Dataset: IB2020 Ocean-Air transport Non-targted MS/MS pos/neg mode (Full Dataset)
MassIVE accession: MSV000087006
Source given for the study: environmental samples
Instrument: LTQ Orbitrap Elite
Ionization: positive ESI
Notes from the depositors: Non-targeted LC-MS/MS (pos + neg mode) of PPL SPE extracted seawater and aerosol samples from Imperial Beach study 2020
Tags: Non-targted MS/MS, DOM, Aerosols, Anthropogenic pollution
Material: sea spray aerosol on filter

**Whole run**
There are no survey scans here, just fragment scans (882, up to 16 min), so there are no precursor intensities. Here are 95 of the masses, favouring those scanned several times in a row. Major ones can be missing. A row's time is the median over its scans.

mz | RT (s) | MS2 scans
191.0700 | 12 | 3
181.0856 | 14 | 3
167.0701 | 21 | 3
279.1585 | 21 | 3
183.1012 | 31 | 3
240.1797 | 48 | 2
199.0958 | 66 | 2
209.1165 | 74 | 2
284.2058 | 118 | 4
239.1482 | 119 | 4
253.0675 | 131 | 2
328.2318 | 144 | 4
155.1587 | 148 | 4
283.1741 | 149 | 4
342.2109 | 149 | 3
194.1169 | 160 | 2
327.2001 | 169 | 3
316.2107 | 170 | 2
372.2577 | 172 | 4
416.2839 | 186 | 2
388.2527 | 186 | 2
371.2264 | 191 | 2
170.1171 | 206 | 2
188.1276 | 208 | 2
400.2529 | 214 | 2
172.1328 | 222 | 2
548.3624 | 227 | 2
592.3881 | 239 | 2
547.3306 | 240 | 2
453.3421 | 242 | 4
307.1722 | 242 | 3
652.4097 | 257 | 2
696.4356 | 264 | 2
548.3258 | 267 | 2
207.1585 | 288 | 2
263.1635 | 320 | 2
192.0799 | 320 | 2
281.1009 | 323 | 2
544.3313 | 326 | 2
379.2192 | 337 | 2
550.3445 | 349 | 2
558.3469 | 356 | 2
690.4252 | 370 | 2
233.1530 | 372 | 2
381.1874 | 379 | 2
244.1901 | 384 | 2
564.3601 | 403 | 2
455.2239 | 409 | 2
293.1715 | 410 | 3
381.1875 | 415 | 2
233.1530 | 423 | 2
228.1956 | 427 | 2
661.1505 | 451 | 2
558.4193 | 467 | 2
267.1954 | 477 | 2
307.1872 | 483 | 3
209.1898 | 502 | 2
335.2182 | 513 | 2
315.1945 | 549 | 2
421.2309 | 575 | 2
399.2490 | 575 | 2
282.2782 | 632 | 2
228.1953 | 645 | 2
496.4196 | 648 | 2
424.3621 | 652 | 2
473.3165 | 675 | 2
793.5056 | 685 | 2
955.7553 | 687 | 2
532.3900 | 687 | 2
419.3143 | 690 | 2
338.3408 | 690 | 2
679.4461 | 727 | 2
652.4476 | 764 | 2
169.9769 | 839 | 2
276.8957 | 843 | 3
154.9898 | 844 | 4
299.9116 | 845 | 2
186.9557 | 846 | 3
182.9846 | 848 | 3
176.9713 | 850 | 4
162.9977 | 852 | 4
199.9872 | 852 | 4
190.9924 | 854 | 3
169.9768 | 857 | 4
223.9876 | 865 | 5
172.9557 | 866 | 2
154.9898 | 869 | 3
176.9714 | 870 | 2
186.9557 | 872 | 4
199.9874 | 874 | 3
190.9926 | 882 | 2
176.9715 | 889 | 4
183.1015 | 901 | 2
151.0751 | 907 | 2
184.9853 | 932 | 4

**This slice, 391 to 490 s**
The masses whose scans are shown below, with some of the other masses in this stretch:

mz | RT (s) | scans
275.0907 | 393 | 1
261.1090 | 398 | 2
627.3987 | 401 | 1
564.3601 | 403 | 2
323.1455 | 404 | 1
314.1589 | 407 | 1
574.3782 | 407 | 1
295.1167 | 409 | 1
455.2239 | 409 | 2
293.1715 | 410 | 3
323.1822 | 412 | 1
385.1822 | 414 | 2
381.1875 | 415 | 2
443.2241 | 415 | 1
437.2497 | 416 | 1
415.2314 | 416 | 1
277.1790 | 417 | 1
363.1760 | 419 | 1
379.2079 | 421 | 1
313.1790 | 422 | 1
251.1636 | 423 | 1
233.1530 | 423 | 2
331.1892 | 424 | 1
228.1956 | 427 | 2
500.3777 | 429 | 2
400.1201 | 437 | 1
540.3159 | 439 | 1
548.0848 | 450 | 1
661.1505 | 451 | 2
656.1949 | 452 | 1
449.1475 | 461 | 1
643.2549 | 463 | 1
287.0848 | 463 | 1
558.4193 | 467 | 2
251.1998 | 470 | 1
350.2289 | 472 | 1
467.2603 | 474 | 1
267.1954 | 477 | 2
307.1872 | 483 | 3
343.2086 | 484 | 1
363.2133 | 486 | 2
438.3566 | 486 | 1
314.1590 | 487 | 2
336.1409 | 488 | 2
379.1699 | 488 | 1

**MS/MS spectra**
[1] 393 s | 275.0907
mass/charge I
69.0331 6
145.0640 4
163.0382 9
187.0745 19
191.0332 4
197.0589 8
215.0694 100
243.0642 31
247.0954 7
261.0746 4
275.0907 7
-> Composition C15H15O5+; not identified further. Confidence 1.00.
Peaks: 275.0907: C15H15O5+ precursor | 261.0746: C14H13O5+ | 247.0954: C14H15O4+ | 243.0642: C14H11O4+ | 215.0694: C13H11O3+ | 197.0589: C13H9O2+ | 187.0745: C12H11O2+ | 163.0382: C9H7O3+ | 69.0331: C4H5O+

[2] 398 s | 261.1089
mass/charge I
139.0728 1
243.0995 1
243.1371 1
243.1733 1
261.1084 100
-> Ion C13H18NaO4+, likely [M+Na]+ of C13H18O4; structure open.

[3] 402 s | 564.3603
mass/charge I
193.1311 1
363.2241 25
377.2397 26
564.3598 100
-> Ion C28H51N3NaO7+, likely [M+Na]+ of C28H51N3O7; structure open. Confidence 0.87.
Peaks: 564.3598: C28H51N3NaO7+ precursor | 377.2397: C19H34N2NaO4+ | 363.2241: C18H32N2NaO4+

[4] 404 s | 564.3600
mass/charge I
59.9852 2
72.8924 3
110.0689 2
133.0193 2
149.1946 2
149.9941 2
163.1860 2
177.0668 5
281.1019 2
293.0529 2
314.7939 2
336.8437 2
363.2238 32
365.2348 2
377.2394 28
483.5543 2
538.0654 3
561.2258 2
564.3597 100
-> Ion C28H51N3NaO7+, likely [M+Na]+ of C28H51N3O7; structure open. A better scan would help confirm this. Confidence 0.81.
Peaks: 564.3597: C28H51N3NaO7+ precursor | 377.2394: C19H34N2NaO4+ | 363.2238: C18H32N2NaO4+ | 110.0689: C3H9N3Na+

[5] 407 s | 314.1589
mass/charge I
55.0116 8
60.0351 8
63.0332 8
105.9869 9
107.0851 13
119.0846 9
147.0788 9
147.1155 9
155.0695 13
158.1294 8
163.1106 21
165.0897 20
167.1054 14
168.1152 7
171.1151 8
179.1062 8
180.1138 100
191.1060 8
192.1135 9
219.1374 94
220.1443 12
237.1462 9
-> Tentative formulas, best first: C15H24NO6+ 0.81. If C15H24NO6+: fragment formulas: 219.1374 C14H19O2+, 191.1060 C12H15O2+, 179.1062 C11H15O2+, 171.1151 C13H15+, 167.1054 C10H15O2+, 165.0897 C10H13O2+, 163.1106 C11H15O+, 155.0695 C8H11O3+, 147.1155 C11H15+, 147.0788 C10H11O+, 119.0846 C9H11+, 107.0851 C8H11+. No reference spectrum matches.

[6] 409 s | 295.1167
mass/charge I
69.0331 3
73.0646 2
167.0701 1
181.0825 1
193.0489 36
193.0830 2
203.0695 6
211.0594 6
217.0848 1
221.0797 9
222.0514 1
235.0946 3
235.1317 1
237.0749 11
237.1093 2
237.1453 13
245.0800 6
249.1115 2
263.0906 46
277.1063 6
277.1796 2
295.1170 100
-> Ion C15H19O6+, likely [M+H]+ of C15H18O6; structure open. Confidence 0.86.
Peaks: 295.1170: C15H19O6+ precursor | 277.1063: C15H17O5+ | 263.0906: C14H15O5+ | 249.1115: C14H17O4+ | 245.0800: C14H13O4+ | 237.0749: C12H13O5+ | 235.0946: C13H15O4+ | 221.0797: C12H13O4+ | 211.0594: C10H11O5+ | 203.0695: C12H11O3+ | 193.0489: C10H9O4+ | 73.0646: C4H9O+ | 69.0331: C4H5O+
Candidates for C15H18O6 [M+H]+, with the chance of each: Erinaceolactone G, COC(=O)CC(C)Cc1c(OC)cc2c(c1O)COC2=O, p=0.18 | COc1cc(O)c2c(c1)C1OC(C)(OC)CC1(O)CC2=O, p=0.03 | not listed, p=0.79

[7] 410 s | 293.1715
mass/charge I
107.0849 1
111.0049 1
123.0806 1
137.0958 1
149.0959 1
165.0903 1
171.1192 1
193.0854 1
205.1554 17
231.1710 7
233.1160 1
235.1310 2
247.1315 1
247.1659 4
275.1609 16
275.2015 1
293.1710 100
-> Ion C15H26NaO4+, likely [M+Na]+ of C15H26O4; structure open. Confidence 0.84.
Peaks: 293.1710: C15H26NaO4+ precursor | 275.1609: C15H24NaO3+ | 247.1659: C14H24NaO2+ | 231.1710: C14H24NaO+ | 205.1554: C12H22NaO+ | 149.0959: C10H13O+ | 137.0958: C9H13O+ | 123.0806: C8H11O+ | 111.0049: C3H4NaO3+

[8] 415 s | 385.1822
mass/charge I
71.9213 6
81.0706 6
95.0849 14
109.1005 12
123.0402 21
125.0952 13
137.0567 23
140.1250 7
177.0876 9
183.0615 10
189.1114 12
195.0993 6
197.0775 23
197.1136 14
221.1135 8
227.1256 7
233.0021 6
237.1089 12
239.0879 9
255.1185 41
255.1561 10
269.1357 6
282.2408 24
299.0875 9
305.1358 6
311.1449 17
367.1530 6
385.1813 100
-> Ion C17H30NaO8+, likely [M+Na]+ of C17H30O8; structure open. A better scan would help confirm this. Confidence 0.77.
Peaks: 385.1813: C17H30NaO8+ precursor | 311.1449: C14H24NaO6+ | 255.1561: C12H24NaO4+ | 255.1185: C11H20NaO5+ | 239.0879: C10H16NaO5+ | 237.1089: C11H18NaO4+ | 221.1135: C11H18NaO3+ | 197.1136: C9H18NaO3+ | 197.0775: C8H14NaO4+ | 189.1114: C9H17O4+ | 183.0615: C7H12NaO4+ | 177.0876: C9H14NaO2+ | 137.0567: C6H10NaO2+ | 125.0952: C8H13O+ | 123.0402: C5H8NaO2+ | 109.1005: C8H13+ | 95.0849: C7H11+

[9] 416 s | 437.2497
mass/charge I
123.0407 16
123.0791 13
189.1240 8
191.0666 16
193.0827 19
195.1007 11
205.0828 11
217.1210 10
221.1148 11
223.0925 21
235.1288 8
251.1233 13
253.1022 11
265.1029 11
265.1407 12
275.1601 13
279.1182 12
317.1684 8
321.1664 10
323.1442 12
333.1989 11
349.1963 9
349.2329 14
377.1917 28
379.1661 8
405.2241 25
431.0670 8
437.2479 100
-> Precursor loses CH4O to 405.2241. Tentative formulas, best first: C22H38NaO7+ 0.28. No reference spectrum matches.

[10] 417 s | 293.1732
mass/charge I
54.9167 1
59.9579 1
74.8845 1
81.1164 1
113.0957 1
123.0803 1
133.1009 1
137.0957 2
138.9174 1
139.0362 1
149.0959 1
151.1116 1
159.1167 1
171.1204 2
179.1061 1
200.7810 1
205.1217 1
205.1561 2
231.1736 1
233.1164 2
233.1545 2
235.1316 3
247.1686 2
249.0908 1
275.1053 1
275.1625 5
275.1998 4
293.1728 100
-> Best ion formula, uncertain: C17H25O4+. Confidence 0.89.
Peaks: 293.1728: C17H25O4+ precursor | 275.1625: C17H23O3+ | 247.1686: C16H23O2+ | 235.1316: C14H19O3+ | 233.1164: C14H17O3+ | 231.1736: C16H23O+ | 205.1217: C13H17O2+ | 179.1061: C11H15O2+ | 159.1167: C12H15+ | 151.1116: C10H15O+ | 149.0959: C10H13O+ | 137.0957: C9H13O+ | 133.1009: C10H13+ | 123.0803: C8H11O+ | 113.0957: C7H13O+

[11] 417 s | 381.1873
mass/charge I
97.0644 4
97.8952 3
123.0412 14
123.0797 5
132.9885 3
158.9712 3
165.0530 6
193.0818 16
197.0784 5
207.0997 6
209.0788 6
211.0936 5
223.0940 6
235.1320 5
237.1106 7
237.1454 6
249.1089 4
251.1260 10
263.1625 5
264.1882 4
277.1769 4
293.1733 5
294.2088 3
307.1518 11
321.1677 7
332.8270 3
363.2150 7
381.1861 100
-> Best ion formula, uncertain: C18H30NaO7+. A better scan would help confirm this. Confidence 0.78.
Peaks: 381.1861: C18H30NaO7+ precursor | 321.1677: C18H25O5+ | 307.1518: C17H23O5+ | 293.1733: C17H25O4+ | 277.1769: C15H26NaO3+ | 263.1625: C16H23O3+ | 251.1260: C14H19O4+ | 249.1089: C12H18NaO4+ | 237.1454: C12H22NaO3+ | 237.1106: C13H17O4+ | 235.1320: C14H19O3+ | 223.0940: C10H16NaO4+ | 211.0936: C9H16NaO4+ | 207.0997: C12H15O3+ | 197.0784: C8H14NaO4+ | 193.0818: C9H14NaO3+ | 165.0530: C9H9O3+ | 123.0797: C8H11O+ | 123.0412: C5H8NaO2+ | 97.0644: C6H9O+

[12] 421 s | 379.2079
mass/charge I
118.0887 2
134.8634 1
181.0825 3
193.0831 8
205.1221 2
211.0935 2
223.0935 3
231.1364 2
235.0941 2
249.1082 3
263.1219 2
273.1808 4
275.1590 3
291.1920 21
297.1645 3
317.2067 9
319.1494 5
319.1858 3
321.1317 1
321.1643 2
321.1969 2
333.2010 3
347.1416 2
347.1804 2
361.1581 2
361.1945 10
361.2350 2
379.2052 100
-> Ion C19H32NaO6+, likely [M+Na]+ of C19H32O6; structure open. Confidence 0.91.
Peaks: 379.2052: C19H32NaO6+ precursor | 347.1804: C18H28NaO5+ | 333.2010: C18H30NaO4+ | 319.1858: C17H28NaO4+ | 319.1494: C16H24NaO5+ | 317.2067: C18H30NaO3+ | 291.1920: C16H28NaO3+ | 273.1808: C16H26NaO2+ | 249.1082: C12H18NaO4+ | 223.0935: C10H16NaO4+ | 211.0935: C9H16NaO4+ | 205.1221: C13H17O2+ | 193.0831: C9H14NaO3+ | 181.0825: C8H14NaO3+
Candidates for C19H32O6 [M+Na]+, with the chance of each: CC1CCCC2(C)OC2CCOC(=O)CC(O)C(C)C(=O)C(C)C1O, p=0.14 | CC1CCCC2OC2CCOC(=O)CC(O)C(C)(C)C(=O)C(C)C1O, p=0.09 | Octalactin A, CC(C)C(O)CC1OC1(C)C(=O)C(C)C1CCC(C)C(O)CC(=O)O1, p=0.08 | CCC1OC(=O)CC(O)C(C)C(O)C(C)CC(C)C(=O)C=CC1(C)O (in silico), p=0.03 | not listed, p=0.66

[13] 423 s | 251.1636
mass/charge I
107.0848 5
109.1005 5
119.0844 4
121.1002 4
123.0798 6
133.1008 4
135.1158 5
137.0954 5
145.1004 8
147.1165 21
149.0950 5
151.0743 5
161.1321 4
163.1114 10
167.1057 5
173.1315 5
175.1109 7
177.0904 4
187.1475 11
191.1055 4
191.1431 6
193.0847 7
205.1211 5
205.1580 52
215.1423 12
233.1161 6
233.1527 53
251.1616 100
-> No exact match. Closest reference: Terrecyclic Acid, C=C1C(=O)CC2C3CCC(C(=O)O)C12CC3(C)C ([M+H]+ 249.1485), shifted by +2.0157 (+H2). Ion C15H23O3+, neutral C15H22O3. The scaffold is a hypothesis.
Peaks: 251.1616: C15H23O3+ precursor | 233.1527: C15H21O2+ | 215.1423: C15H19O+ | 205.1580: C14H21O+ | 193.0847: C11H13O3+ | 191.1431: C13H19O+ | 187.1475: C14H19+ | 177.0904: C11H13O2+ | 175.1109: C12H15O+ | 173.1315: C13H17+ | 167.1057: C10H15O2+ | 163.1114: C11H15O+ | 161.1321: C12H17+ | 151.0743: C9H11O2+ | 149.0950: C10H13O+ | 147.1165: C11H15+ | 145.1004: C11H13+ | 135.1158: C10H15+ | 133.1008: C10H13+ | 123.0798: C8H11O+ | 121.1002: C9H13+ | 119.0844: C9H11+ | 109.1005: C8H13+ | 107.0848: C8H11+

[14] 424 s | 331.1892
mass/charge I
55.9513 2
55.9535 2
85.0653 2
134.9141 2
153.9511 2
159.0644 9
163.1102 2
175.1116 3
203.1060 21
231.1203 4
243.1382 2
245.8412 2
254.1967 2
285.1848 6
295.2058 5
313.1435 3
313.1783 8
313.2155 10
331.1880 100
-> Composition C20H27O4+; not identified further. Confidence 0.99.
Peaks: 331.1880: C20H27O4+ precursor | 313.1783: C20H25O3+ | 203.1060: C13H15O2+ | 175.1116: C12H15O+ | 163.1102: C11H15O+ | 159.0644: C7H11O4+ | 85.0653: C5H9O+

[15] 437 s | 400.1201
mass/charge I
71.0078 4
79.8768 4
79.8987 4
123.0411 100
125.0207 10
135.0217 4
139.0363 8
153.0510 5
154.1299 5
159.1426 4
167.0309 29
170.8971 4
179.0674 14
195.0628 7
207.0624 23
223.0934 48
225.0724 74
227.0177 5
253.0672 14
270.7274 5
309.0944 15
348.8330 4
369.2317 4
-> Tentative formulas, best first: C15H23NNaO10+ 0.59. The first would be C15H23NO10 as [M+Na]+. If C15H23NNaO10+: fragments: 309.0944 C15H17O7+, 253.0672 C10H14NaO6+, 227.0177 C9H7O7+, 225.0724 C9H14NaO5+, 223.0934 C10H16NaO4+, 207.0624 C9H12NaO4+, 195.0628 C8H12NaO4+, 179.0674 C8H12NaO3+, 167.0309 C6H8NaO4+, 153.0510 C6H10NaO3+, 139.0363 C5H8NaO3+, 125.0207 C4H6NaO3+, 123.0411 C5H8NaO2+. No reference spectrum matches.

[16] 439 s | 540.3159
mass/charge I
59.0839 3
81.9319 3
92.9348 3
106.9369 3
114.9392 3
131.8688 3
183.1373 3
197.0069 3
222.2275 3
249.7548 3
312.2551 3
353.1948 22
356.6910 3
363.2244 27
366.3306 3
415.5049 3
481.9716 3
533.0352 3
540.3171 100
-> Tentative formulas, best first: C28H46NO9+ 0.11. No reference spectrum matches.

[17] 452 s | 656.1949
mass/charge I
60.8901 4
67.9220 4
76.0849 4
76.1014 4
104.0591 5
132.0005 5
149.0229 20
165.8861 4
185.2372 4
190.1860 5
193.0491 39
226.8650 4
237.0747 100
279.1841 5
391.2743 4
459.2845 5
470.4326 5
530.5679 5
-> Ion C32H34NO14+, likely [M+NH4]+ of C32H30O14; structure open. Another ion of the same compound would help confirm this. Confidence 0.78.
Peaks: 237.0747: C12H13O5+ | 193.0491: C10H9O4+ | 149.0229: C8H5O3+

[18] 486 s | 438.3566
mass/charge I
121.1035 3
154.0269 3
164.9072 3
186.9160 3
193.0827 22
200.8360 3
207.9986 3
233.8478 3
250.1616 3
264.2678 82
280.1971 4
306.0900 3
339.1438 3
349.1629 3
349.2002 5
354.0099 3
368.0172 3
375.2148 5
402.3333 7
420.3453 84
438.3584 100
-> Precursor loses H2O to 420.3453. Tentative formulas, best first: C26H48NO4+ 0.89. The first would be C26H47NO4 as [M+H]+. If C26H48NO4+: fragments: 420.3453 C26H46NO3+, 264.2678 C18H34N+. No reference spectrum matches.

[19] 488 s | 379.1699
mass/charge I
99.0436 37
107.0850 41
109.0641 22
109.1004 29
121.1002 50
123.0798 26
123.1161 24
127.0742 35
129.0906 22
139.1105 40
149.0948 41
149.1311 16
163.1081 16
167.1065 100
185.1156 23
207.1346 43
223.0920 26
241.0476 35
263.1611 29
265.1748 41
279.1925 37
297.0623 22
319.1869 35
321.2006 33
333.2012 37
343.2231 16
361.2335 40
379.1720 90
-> Small ions: 129.0906 C7H13O2+, 123.1161 C9H15+, 123.0798 C8H11O+, 121.1002 C9H13+, 109.1004 C8H13+, 109.0641 C7H9O+, 107.0850 C8H11+, 99.0436 C5H7O2+. No formula scored well. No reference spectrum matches.

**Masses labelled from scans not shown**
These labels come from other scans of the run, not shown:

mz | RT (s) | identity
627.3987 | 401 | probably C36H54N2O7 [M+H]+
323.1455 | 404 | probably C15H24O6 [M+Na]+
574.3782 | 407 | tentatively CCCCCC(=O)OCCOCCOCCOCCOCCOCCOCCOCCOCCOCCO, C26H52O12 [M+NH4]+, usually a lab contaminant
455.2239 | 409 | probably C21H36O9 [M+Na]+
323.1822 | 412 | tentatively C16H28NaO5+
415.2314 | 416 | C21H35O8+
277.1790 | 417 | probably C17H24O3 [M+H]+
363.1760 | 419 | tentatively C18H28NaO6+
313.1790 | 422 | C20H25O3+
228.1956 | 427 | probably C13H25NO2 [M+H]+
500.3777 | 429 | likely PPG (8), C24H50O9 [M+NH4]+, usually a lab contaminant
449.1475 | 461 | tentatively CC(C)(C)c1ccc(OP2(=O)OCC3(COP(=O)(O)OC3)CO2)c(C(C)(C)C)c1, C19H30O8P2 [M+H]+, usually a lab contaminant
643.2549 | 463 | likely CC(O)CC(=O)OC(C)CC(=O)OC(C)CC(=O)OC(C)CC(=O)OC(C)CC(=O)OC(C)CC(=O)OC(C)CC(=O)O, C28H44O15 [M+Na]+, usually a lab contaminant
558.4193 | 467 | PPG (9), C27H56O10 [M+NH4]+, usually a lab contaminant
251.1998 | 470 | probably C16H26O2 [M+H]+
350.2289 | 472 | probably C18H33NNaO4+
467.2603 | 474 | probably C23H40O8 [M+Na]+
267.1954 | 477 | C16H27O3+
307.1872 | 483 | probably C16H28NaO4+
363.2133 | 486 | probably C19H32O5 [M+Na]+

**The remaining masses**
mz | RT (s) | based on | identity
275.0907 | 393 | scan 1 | C15H15O5+
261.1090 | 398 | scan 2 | probably C13H18O4 [M+Na]+
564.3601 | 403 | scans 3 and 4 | probably C28H51N3O7 [M+Na]+
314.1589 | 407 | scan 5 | not assigned
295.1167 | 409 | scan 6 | probably C15H18O6 [M+H]+
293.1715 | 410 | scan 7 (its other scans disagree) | probably C15H26O4 [M+Na]+
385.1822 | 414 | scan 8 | probably C17H30O8 [M+Na]+
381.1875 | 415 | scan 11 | tentatively C18H30NaO7+
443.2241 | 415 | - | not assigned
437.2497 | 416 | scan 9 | not assigned
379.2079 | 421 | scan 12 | probably C19H32O6 [M+Na]+
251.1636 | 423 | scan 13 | probably C15H22O3 [M+H]+
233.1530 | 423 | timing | probably [M+H-H2O]+ of the molecule that gives 251.1636 (C15H22O3)
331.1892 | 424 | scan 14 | C20H27O4+
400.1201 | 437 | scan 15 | not assigned
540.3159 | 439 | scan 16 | not assigned
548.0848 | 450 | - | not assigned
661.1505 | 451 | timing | probably [M+Na]+ of the molecule that gives 656.1949 (C32H30O14)
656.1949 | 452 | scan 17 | probably C32H30O14 [M+NH4]+
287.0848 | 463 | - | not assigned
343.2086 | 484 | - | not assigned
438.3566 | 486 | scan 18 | not assigned
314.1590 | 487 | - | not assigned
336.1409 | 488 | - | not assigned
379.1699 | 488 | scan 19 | not assigned

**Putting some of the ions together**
- At 423 s, 2 masses probably come from one molecule, C15H22O3: 251.1636 [M+H]+ and 233.1530 [M+H-H2O]+.
- At 452 s, 2 masses probably come from one molecule, C32H30O14: 656.1949 [M+NH4]+ and 661.1505 [M+Na]+.